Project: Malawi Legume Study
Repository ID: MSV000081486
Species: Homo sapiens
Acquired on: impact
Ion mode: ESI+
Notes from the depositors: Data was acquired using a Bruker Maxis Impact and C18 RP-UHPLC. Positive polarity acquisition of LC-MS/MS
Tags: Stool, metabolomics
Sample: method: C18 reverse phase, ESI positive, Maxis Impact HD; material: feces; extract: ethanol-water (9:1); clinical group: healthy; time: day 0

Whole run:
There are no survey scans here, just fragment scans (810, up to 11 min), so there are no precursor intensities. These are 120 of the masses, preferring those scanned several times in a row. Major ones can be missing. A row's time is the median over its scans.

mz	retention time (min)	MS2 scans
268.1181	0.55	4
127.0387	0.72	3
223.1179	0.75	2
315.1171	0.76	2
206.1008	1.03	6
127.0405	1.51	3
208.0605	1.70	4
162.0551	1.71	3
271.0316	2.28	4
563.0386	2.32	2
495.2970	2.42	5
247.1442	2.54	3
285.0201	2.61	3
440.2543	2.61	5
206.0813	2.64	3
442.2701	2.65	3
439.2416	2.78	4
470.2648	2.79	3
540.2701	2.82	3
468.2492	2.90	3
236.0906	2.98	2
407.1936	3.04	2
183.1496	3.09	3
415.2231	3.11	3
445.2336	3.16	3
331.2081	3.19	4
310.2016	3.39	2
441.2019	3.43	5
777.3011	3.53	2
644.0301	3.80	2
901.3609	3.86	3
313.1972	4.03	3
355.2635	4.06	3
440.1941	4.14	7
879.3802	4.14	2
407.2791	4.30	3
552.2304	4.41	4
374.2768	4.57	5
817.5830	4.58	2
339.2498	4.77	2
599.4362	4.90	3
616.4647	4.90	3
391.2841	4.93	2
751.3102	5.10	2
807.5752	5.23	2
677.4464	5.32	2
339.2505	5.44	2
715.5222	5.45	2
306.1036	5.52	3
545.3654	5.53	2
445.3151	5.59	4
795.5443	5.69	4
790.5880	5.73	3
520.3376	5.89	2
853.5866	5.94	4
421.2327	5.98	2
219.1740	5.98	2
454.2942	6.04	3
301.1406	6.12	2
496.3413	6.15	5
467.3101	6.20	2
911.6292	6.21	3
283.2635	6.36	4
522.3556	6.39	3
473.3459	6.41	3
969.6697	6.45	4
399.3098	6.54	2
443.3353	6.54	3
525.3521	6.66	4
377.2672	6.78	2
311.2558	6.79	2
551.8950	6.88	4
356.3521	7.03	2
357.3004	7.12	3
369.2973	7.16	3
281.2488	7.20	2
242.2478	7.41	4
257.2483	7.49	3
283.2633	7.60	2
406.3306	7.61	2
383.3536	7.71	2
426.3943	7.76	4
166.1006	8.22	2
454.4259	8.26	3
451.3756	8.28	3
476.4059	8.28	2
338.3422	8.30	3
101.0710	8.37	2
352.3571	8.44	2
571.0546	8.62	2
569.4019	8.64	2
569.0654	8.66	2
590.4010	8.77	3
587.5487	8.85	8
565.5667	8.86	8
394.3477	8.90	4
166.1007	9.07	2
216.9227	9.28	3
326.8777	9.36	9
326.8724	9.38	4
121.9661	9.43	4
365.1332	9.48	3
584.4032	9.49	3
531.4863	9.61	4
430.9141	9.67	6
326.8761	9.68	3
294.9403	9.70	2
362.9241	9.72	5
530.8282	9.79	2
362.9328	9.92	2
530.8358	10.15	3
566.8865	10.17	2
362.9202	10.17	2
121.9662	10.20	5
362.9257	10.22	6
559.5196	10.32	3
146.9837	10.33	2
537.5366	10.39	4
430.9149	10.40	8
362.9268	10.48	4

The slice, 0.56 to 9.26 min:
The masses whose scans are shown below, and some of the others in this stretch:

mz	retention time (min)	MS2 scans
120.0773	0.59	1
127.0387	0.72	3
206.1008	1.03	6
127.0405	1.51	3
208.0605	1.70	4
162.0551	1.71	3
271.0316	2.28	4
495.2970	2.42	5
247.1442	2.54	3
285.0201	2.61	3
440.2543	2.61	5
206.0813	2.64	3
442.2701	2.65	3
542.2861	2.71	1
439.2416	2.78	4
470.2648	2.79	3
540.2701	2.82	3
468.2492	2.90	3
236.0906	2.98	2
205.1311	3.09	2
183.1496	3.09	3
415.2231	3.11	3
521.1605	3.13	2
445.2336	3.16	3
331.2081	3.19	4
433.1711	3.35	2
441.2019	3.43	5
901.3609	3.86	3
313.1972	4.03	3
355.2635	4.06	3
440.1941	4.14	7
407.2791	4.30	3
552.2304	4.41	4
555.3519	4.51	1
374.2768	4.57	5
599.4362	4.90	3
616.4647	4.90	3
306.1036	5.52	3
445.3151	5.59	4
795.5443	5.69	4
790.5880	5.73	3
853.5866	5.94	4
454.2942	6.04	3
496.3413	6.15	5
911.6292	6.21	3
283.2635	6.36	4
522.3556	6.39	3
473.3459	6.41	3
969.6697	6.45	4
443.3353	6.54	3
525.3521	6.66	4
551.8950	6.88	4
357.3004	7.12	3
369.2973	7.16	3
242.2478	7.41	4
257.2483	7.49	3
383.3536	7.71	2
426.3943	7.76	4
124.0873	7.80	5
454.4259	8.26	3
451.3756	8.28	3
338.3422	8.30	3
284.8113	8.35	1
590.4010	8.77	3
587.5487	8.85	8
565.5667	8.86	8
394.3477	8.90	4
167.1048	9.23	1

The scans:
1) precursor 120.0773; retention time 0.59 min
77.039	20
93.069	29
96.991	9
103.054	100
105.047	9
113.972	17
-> No annotation.

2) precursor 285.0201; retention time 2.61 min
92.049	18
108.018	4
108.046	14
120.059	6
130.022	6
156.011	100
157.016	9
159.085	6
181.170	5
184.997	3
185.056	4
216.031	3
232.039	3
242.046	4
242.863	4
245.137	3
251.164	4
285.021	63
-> [M+H]+ of C10H9ClN4O2S; best candidate, uncertain: Sulfaclozine, Nc1ccc(S(=O)(=O)Nc2cncc(Cl)n2)cc1. A better scan would help confirm this.
Structure candidates for C10H9ClN4O2S [M+H]+, most likely first:
Sulfaclozine, Nc1ccc(S(=O)(=O)Nc2cncc(Cl)n2)cc1: 0.54
Sulfachloropyridazine, Nc1ccc(S(=O)(=O)Nc2ccc(Cl)nn2)cc1: 0.31
none of these: 0.15
Annotated peaks:
92.049 C6H6N+
108.046 C6H6NO+
156.011 C6H6NO2S+
285.021 C10H10ClN4O2S+ precursor

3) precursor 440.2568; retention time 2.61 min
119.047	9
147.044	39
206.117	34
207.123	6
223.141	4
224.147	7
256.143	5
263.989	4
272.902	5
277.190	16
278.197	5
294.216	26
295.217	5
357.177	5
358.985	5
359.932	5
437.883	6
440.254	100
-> Likely formula C25H33N3O4 ([M+H]+, ion C25H34N3O4+).
Structure candidates for C25H33N3O4 [M+H]+, most likely first:
O=C(C=Cc1ccc(O)cc1)NCCCCNCCCNC(=O)CCc1ccc(O)cc1 (in silico): 0.12
O=C(C=Cc1ccc(O)cc1)NCCCNCCCCNC(=O)CCc1ccc(O)cc1 (in silico): 0.04
none of these: 0.84
Annotated peaks:
147.044 C9H7O2+
206.117 C12H16NO2+
256.143 C15H18N3O+
277.190 C16H25N2O2+
294.216 C16H28N3O2+
440.254 C25H34N3O4+ precursor

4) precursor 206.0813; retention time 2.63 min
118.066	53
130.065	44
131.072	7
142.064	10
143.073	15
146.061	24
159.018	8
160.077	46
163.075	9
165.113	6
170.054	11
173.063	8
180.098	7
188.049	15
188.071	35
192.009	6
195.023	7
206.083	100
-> [M+H]+ of C11H11NO3; best candidate, uncertain: Indolelactic acid, O=C(O)C(O)Cc1c[nH]c2ccccc12. Class: Indoles and derivatives.
Structure candidates for C11H11NO3 [M+H]+, most likely first:
Indolelactic acid, O=C(O)C(O)Cc1c[nH]c2ccccc12: 0.63
2-hydroxy-3-(1H-indol-7-yl)propanoic acid, O=C(O)C(O)Cc1cccc2cc[nH]c12: 0.10
none of these: 0.27
Annotated peaks:
118.066 C8H8N+
130.065 C9H8N+
146.061 C9H8NO+
163.075 C10H11O2+
188.071 C11H10NO2+
206.083 C11H12NO3+ precursor

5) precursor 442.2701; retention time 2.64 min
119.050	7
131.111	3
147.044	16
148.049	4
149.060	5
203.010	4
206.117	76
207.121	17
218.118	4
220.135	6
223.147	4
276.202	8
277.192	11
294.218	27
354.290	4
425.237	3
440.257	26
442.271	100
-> Likely formula C25H35N3O4 ([M+H]+, ion C25H36N3O4+).
Structure candidates for C25H35N3O4 [M+H]+, most likely first:
NCCCCN(CCCNC(=O)CCc1ccc(O)cc1)C(=O)CCc1ccc(O)cc1 (in silico): 0.11
O=C(CCc1ccc(O)cc1)NCCCCNCCCNC(=O)CCc1ccc(O)cc1 (in silico): 0.05
none of these: 0.84
Annotated peaks:
119.050 C8H7O+
147.044 C9H7O2+
149.060 C9H9O2+
206.117 C12H16NO2+
218.118 C13H16NO2+
220.135 C13H18NO2+
223.147 C17H19+
277.192 C16H25N2O2+
294.218 C16H28N3O2+
354.290 C23H36N3+
442.271 C25H36N3O4+ precursor

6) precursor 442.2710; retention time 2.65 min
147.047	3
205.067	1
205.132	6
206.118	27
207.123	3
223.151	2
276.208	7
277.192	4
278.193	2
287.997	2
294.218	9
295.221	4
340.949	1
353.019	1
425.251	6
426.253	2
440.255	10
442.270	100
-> Likely formula C25H35N3O4 ([M+H]+, ion C25H36N3O4+).
Structure candidates for C25H35N3O4 [M+H]+, most likely first:
NCCCCN(CCCNC(=O)CCc1ccc(O)cc1)C(=O)CCc1ccc(O)cc1 (in silico): 0.11
O=C(CCc1ccc(O)cc1)NCCCCNCCCNC(=O)CCc1ccc(O)cc1 (in silico): 0.05
none of these: 0.84
Annotated peaks:
205.132 C12H17N2O+
206.118 C12H16NO2+
276.208 C16H26N3O+
277.192 C16H25N2O2+
294.218 C16H28N3O2+
442.270 C25H36N3O4+ precursor

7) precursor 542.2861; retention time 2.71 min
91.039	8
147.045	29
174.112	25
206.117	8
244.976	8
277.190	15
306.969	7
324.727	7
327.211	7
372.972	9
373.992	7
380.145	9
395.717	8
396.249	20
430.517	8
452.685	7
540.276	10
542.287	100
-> By mass alone: 91.039 C3H7O3+.

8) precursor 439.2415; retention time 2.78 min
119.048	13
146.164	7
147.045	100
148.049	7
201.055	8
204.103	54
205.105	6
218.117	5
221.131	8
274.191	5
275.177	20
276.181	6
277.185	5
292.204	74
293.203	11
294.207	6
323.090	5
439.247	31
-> [M+H]+ of C25H31N3O4; a weak lead is Dicoumaroyl Spermidine, O=C(C=Cc1ccc(O)cc1)NCCCCNCCCNC(=O)C=Cc1ccc(O)cc1 or something close to it. What was isolated is the M+1 isotope of that ion.

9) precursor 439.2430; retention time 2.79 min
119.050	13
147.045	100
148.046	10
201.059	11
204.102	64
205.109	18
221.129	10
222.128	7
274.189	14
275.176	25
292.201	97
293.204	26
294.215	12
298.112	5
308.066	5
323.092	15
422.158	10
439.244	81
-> [M+H]+ of C25H31N3O4; a weak lead is Dicoumaroyl Spermidine, O=C(C=Cc1ccc(O)cc1)NCCCCNCCCNC(=O)C=Cc1ccc(O)cc1 or something close to it. What was isolated is the M+1 isotope of that ion.

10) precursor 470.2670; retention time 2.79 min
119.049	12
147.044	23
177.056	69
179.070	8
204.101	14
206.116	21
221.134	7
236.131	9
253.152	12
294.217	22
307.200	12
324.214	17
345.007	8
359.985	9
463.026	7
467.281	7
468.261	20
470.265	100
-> Likely formula C26H35N3O5 ([M+H]+, ion C26H36N3O5+). A better scan would help confirm this.
Structure candidates for C26H35N3O5 [M+H]+, most likely first:
COc1cc(C=CC(=O)NCCCCNCCCNC(=O)CCc2ccc(O)cc2)ccc1O (in silico): 0.05
COc1cc(C=CC(=O)N(CCCN)CCCCNC(=O)CCc2ccc(O)cc2)ccc1O (in silico): 0.03
COc1cc(C=CC(=O)N(CCCCNCCCN)C(=O)CCc2ccc(O)cc2)ccc1O (in silico): 0.03
none of these: 0.89
Annotated peaks:
119.049 C8H7O+
147.044 C9H7O2+
179.070 C10H11O3+
204.101 C12H14NO2+
221.134 C17H17+
294.217 C16H28N3O2+
307.200 C17H27N2O3+

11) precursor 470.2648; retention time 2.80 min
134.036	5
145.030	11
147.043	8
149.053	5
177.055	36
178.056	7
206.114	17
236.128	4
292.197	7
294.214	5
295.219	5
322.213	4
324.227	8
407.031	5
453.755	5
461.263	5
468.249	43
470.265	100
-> Likely formula C21H35N5O7 ([M+H]+, ion C21H36N5O7+). A better scan would help confirm this.
Structure candidates for C21H35N5O7 [M+H]+, most likely first:
CCC(C)C(NC(=O)C(CCC(N)=O)NC(=O)C(NC(=O)C1CCC(=O)N1)C(C)C)C(=O)O (in silico): 0.06
CC(C)CC(NC(=O)C(CCC(N)=O)NC(=O)C(NC(=O)C1CCC(=O)N1)C(C)C)C(=O)O (in silico): 0.05
none of these: 0.89
Annotated peaks:
134.036 C6H4N3O+
177.055 C10H9O3+
206.114 C7H16N3O4+
236.128 C13H18NO3+
292.197 C11H26N5O4+
294.214 C11H28N5O4+
295.219 C20H27N2+
322.213 C17H28N3O3+
324.227 C17H30N3O3+
470.265 C21H36N5O7+ precursor

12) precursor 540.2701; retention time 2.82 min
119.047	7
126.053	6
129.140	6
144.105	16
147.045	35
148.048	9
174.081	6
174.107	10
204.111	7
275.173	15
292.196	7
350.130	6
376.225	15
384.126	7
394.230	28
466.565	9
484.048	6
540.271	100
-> By mass alone: 129.140 C7H17N2+.

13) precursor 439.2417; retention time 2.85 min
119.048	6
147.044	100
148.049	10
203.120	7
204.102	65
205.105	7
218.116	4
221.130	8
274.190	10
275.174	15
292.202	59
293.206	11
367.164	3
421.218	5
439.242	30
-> [M+H]+ of C25H31N3O4; a weak lead is Dicoumaroyl Spermidine, O=C(C=Cc1ccc(O)cc1)NCCCCNCCCNC(=O)C=Cc1ccc(O)cc1 or something close to it. What was isolated is the M+1 isotope of that ion.

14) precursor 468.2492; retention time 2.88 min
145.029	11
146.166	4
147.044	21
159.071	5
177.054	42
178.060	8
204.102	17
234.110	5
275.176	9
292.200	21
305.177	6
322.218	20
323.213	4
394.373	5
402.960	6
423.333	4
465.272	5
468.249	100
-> Likely formula C26H33N3O5 ([M+H]+, ion C26H34N3O5+).
Structure candidates for C26H33N3O5 [M+H]+, most likely first:
COc1cc(C=CC(=O)N(CCCCN)CCCNC(=O)C=Cc2ccc(O)cc2)ccc1O: 0.09
COc1cc(C=CC(=O)N(CCCN)CCCCNC(=O)C=Cc2ccc(O)cc2)ccc1O: 0.09
COc1cc(C=CC(=O)NCCCCNCCCNC(=O)C=Cc2ccc(O)cc2)ccc1O: 0.07
COc1cc(C=CC(=O)NCCCCN(CCCN)C(=O)C=Cc2ccc(O)cc2)ccc1O: 0.04
none of these: 0.71
Annotated peaks:
145.029 C9H5O2+
146.166 C7H20N3+
147.044 C9H7O2+
177.054 C10H9O3+
204.102 C12H14NO2+
234.110 C8H16N3O5+
275.176 C16H23N2O2+
292.200 C16H26N3O2+
322.218 C22H28NO+
323.213 C21H27N2O+
468.249 C26H34N3O5+ precursor

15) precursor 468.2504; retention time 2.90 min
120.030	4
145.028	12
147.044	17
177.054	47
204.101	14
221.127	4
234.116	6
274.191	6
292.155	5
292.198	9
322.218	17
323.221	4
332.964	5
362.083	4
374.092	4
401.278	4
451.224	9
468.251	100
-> Likely formula C26H33N3O5 ([M+H]+, ion C26H34N3O5+).
Structure candidates for C26H33N3O5 [M+H]+, most likely first:
COc1cc(C=CC(=O)N(CCCCN)CCCNC(=O)C=Cc2ccc(O)cc2)ccc1O: 0.09
COc1cc(C=CC(=O)NCCCN(CCCCN)C(=O)C=Cc2ccc(O)cc2)ccc1O: 0.08
COc1cc(C=CC(=O)N(CCCN)CCCCNC(=O)C=Cc2ccc(O)cc2)ccc1O: 0.07
COc1cc(C=CC(=O)NCCCCN(CCCN)C(=O)C=Cc2ccc(O)cc2)ccc1O: 0.07
COc1cc(C=CC(=O)NCCCCNCCCNC(=O)C=Cc2ccc(O)cc2)ccc1O: 0.07
none of these: 0.62
Annotated peaks:
120.030 C3H6NO4+
145.028 C9H5O2+
147.044 C9H7O2+
177.054 C10H9O3+
204.101 C12H14NO2+
221.127 C12H17N2O2+
274.191 C16H24N3O+
292.155 C16H22NO4+
322.218 C22H28NO+
451.224 C26H31N2O5+
468.251 C26H34N3O5+ precursor

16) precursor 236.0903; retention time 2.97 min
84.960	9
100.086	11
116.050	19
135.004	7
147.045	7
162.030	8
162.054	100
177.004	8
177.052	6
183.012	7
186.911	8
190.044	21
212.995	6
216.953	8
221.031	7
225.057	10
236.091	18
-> Likely formula C12H13NO4 ([M+H]+, ion C12H14NO4+). A better scan would help confirm this.
Annotated peaks:
116.050 C8H6N+
147.045 C9H7O2+
162.054 C9H8NO2+
236.091 C12H14NO4+ precursor

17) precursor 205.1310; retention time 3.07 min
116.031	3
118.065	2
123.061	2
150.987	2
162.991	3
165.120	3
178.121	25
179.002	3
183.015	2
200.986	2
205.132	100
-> The ion is C10H18N2NaO+. A better scan would help confirm this.
Annotated peaks:
118.065 C8H8N+
178.121 C9H17NNaO+
205.132 C10H18N2NaO+ precursor

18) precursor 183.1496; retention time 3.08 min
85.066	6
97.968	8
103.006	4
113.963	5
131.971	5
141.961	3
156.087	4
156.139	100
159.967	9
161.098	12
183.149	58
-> Likely formula C10H18N2O ([M+H]+, ion C10H19N2O+).
Annotated peaks:
85.066 C5H9O+
156.139 C9H18NO+
183.149 C10H19N2O+ precursor

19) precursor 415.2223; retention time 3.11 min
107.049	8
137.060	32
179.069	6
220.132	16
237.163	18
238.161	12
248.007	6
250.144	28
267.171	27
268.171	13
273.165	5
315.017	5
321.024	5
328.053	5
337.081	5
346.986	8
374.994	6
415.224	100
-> Likely formula C23H30N2O5 ([M+H]+, ion C23H31N2O5+). A better scan would help confirm this.
Structure candidates for C23H30N2O5 [M+H]+, most likely first:
COc1cc(CCC(=O)NCCCCNC(=O)CCc2ccc(O)cc2)ccc1O (in silico): 0.18
none of these: 0.82
Annotated peaks:
107.049 C7H7O+
137.060 C8H9O2+
220.132 C13H18NO2+
237.163 C18H21+
250.144 C14H20NO3+
267.171 C14H23N2O3+
268.171 C18H22NO+
273.165 C21H21+
415.224 C23H31N2O5+ precursor

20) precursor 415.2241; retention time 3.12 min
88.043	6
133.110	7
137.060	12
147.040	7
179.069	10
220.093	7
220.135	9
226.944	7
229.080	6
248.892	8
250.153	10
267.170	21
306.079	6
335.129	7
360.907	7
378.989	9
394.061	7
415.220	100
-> The ion is C23H31N2O5+. A better scan would help confirm this.

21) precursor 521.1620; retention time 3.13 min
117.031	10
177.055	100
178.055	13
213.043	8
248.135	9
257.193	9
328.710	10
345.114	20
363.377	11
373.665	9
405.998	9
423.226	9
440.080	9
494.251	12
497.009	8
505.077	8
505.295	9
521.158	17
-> Ion formula probably C25H29O12+. A better scan would help confirm this.
Annotated peaks:
177.055 C10H9O3+
345.114 C22H17O4+

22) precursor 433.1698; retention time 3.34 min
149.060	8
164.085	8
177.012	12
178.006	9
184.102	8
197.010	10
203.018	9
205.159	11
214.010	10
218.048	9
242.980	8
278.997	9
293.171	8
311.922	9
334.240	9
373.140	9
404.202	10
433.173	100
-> Ion formula probably C23H26N2NaO5+. Another ion of the same compound would help confirm this.

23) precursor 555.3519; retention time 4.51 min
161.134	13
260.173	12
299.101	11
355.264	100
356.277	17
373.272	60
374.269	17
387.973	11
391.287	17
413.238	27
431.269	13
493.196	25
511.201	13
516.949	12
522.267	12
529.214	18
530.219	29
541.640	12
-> Ion formula probably C30H51O9+. A better scan would help confirm this. Much of the strong signal is not assigned to this ion.

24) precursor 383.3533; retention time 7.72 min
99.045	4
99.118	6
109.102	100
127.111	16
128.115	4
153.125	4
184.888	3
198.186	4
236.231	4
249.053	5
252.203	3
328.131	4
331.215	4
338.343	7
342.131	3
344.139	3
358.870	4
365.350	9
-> Ion formula probably C24H47O3+. A better scan would help confirm this.
Annotated peaks:
99.045 C5H7O2+
99.118 C7H15+
109.102 C8H13+
127.111 C8H15O+

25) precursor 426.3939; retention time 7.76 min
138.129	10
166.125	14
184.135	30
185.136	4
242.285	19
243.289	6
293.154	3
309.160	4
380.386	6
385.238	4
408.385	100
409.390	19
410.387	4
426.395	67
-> The ion is C26H52NO3+. A better scan would help confirm this.
Annotated peaks:
184.135 C10H18NO2+
242.285 C16H36N+
380.386 C25H50NO+
408.385 C26H50NO2+
426.395 C26H52NO3+ precursor

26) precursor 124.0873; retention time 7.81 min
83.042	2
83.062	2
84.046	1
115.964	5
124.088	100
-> Ion formula probably C6H10N3+. A better scan would help confirm this.

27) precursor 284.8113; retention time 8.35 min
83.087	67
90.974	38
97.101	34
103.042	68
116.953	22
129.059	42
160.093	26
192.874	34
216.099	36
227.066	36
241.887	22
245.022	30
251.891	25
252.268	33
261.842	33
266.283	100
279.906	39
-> By mass alone: 83.087 C6H11+.

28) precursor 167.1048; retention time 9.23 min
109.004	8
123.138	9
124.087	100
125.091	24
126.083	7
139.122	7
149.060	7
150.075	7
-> Unassigned.

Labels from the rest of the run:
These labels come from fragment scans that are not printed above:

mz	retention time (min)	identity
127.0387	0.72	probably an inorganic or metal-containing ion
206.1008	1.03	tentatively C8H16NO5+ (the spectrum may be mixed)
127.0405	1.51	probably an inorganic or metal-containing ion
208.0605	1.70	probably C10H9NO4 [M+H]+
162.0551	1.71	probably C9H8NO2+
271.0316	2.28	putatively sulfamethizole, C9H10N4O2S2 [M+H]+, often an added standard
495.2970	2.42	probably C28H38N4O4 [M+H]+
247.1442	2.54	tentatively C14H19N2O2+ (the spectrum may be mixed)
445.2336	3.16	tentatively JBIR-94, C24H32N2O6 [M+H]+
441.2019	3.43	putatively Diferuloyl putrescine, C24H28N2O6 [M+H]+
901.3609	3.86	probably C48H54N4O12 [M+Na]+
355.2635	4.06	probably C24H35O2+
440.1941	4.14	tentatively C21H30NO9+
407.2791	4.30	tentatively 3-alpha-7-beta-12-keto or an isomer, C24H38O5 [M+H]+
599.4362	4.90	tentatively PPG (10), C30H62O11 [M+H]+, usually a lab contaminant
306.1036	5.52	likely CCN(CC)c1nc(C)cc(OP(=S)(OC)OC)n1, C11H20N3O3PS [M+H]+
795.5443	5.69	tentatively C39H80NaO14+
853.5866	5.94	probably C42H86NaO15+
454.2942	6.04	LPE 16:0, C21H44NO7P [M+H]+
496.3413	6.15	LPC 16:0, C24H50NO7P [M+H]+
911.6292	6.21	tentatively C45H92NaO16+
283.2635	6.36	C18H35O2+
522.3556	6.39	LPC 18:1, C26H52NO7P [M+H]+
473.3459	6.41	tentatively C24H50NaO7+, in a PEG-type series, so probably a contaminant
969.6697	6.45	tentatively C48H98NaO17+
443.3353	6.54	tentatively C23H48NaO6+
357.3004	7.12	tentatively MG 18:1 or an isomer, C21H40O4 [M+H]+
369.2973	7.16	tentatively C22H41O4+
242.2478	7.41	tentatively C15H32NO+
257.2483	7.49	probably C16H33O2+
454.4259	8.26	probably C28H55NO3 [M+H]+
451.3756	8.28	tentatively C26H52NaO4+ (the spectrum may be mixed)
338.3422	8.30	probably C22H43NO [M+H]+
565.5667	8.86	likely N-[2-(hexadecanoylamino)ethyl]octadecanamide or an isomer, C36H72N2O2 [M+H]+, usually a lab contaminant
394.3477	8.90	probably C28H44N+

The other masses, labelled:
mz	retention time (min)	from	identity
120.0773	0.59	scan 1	unknown
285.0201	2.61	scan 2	tentatively Sulfaclozine, C10H9ClN4O2S [M+H]+, often an added standard
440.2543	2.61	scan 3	probably C25H33N3O4 [M+H]+
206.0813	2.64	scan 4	tentatively Indolelactic acid, C11H11NO3 [M+H]+
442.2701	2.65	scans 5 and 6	probably C25H35N3O4 [M+H]+
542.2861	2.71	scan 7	unknown
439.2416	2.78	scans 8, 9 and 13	perhaps an isotope peak of C25H32N3O4+
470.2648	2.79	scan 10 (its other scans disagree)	probably C26H35N3O5 [M+H]+
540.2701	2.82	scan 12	unknown
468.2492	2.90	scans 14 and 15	probably C26H33N3O5 [M+H]+
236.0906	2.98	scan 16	probably C12H13NO4 [M+H]+
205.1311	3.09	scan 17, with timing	probably [M+Na]+ of the molecule that gives 183.1496 (C10H18N2O)
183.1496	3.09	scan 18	probably C10H18N2O [M+H]+
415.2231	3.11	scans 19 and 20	probably C23H30N2O5 [M+H]+
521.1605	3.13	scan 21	tentatively C25H29O12+
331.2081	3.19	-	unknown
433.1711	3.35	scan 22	tentatively C23H26N2NaO5+
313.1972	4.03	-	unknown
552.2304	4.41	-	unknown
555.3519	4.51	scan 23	tentatively C30H51O9+ (the spectrum may be mixed)
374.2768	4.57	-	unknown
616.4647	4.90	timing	probably [M+NH4]+ of the molecule that gives 599.4362 (tentatively PPG (10)), usually a lab contaminant
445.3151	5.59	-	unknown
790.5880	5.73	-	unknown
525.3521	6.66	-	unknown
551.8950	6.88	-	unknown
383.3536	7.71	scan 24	tentatively C24H47O3+
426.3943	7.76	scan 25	probably C26H52NO3+
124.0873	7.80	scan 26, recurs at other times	tentatively C6H10N3+ (perhaps background, or a peak's tail)
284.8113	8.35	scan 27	unknown
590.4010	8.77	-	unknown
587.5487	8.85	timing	probably [M+Na]+ of the molecule that gives 565.5667 (likely N-[2-(hexadecanoylamino)ethyl]octadecanamide or an isomer), usually a lab contaminant
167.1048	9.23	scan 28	unknown

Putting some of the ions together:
- At 3.09 min, 2 masses probably come from one molecule, C10H18N2O: 183.1496 [M+H]+ and 205.1311 [M+Na]+.
- At 4.90 min, 2 masses probably come from one molecule, tentatively PPG (10) (C30H62O11), usually a lab contaminant: 599.4362 [M+H]+ and 616.4647 [M+NH4]+.
- At 8.86 min, 2 masses probably come from one molecule, likely N-[2-(hexadecanoylamino)ethyl]octadecanamide or an isomer (C36H72N2O2), usually a lab contaminant: 565.5667 [M+H]+ and 587.5487 [M+Na]+.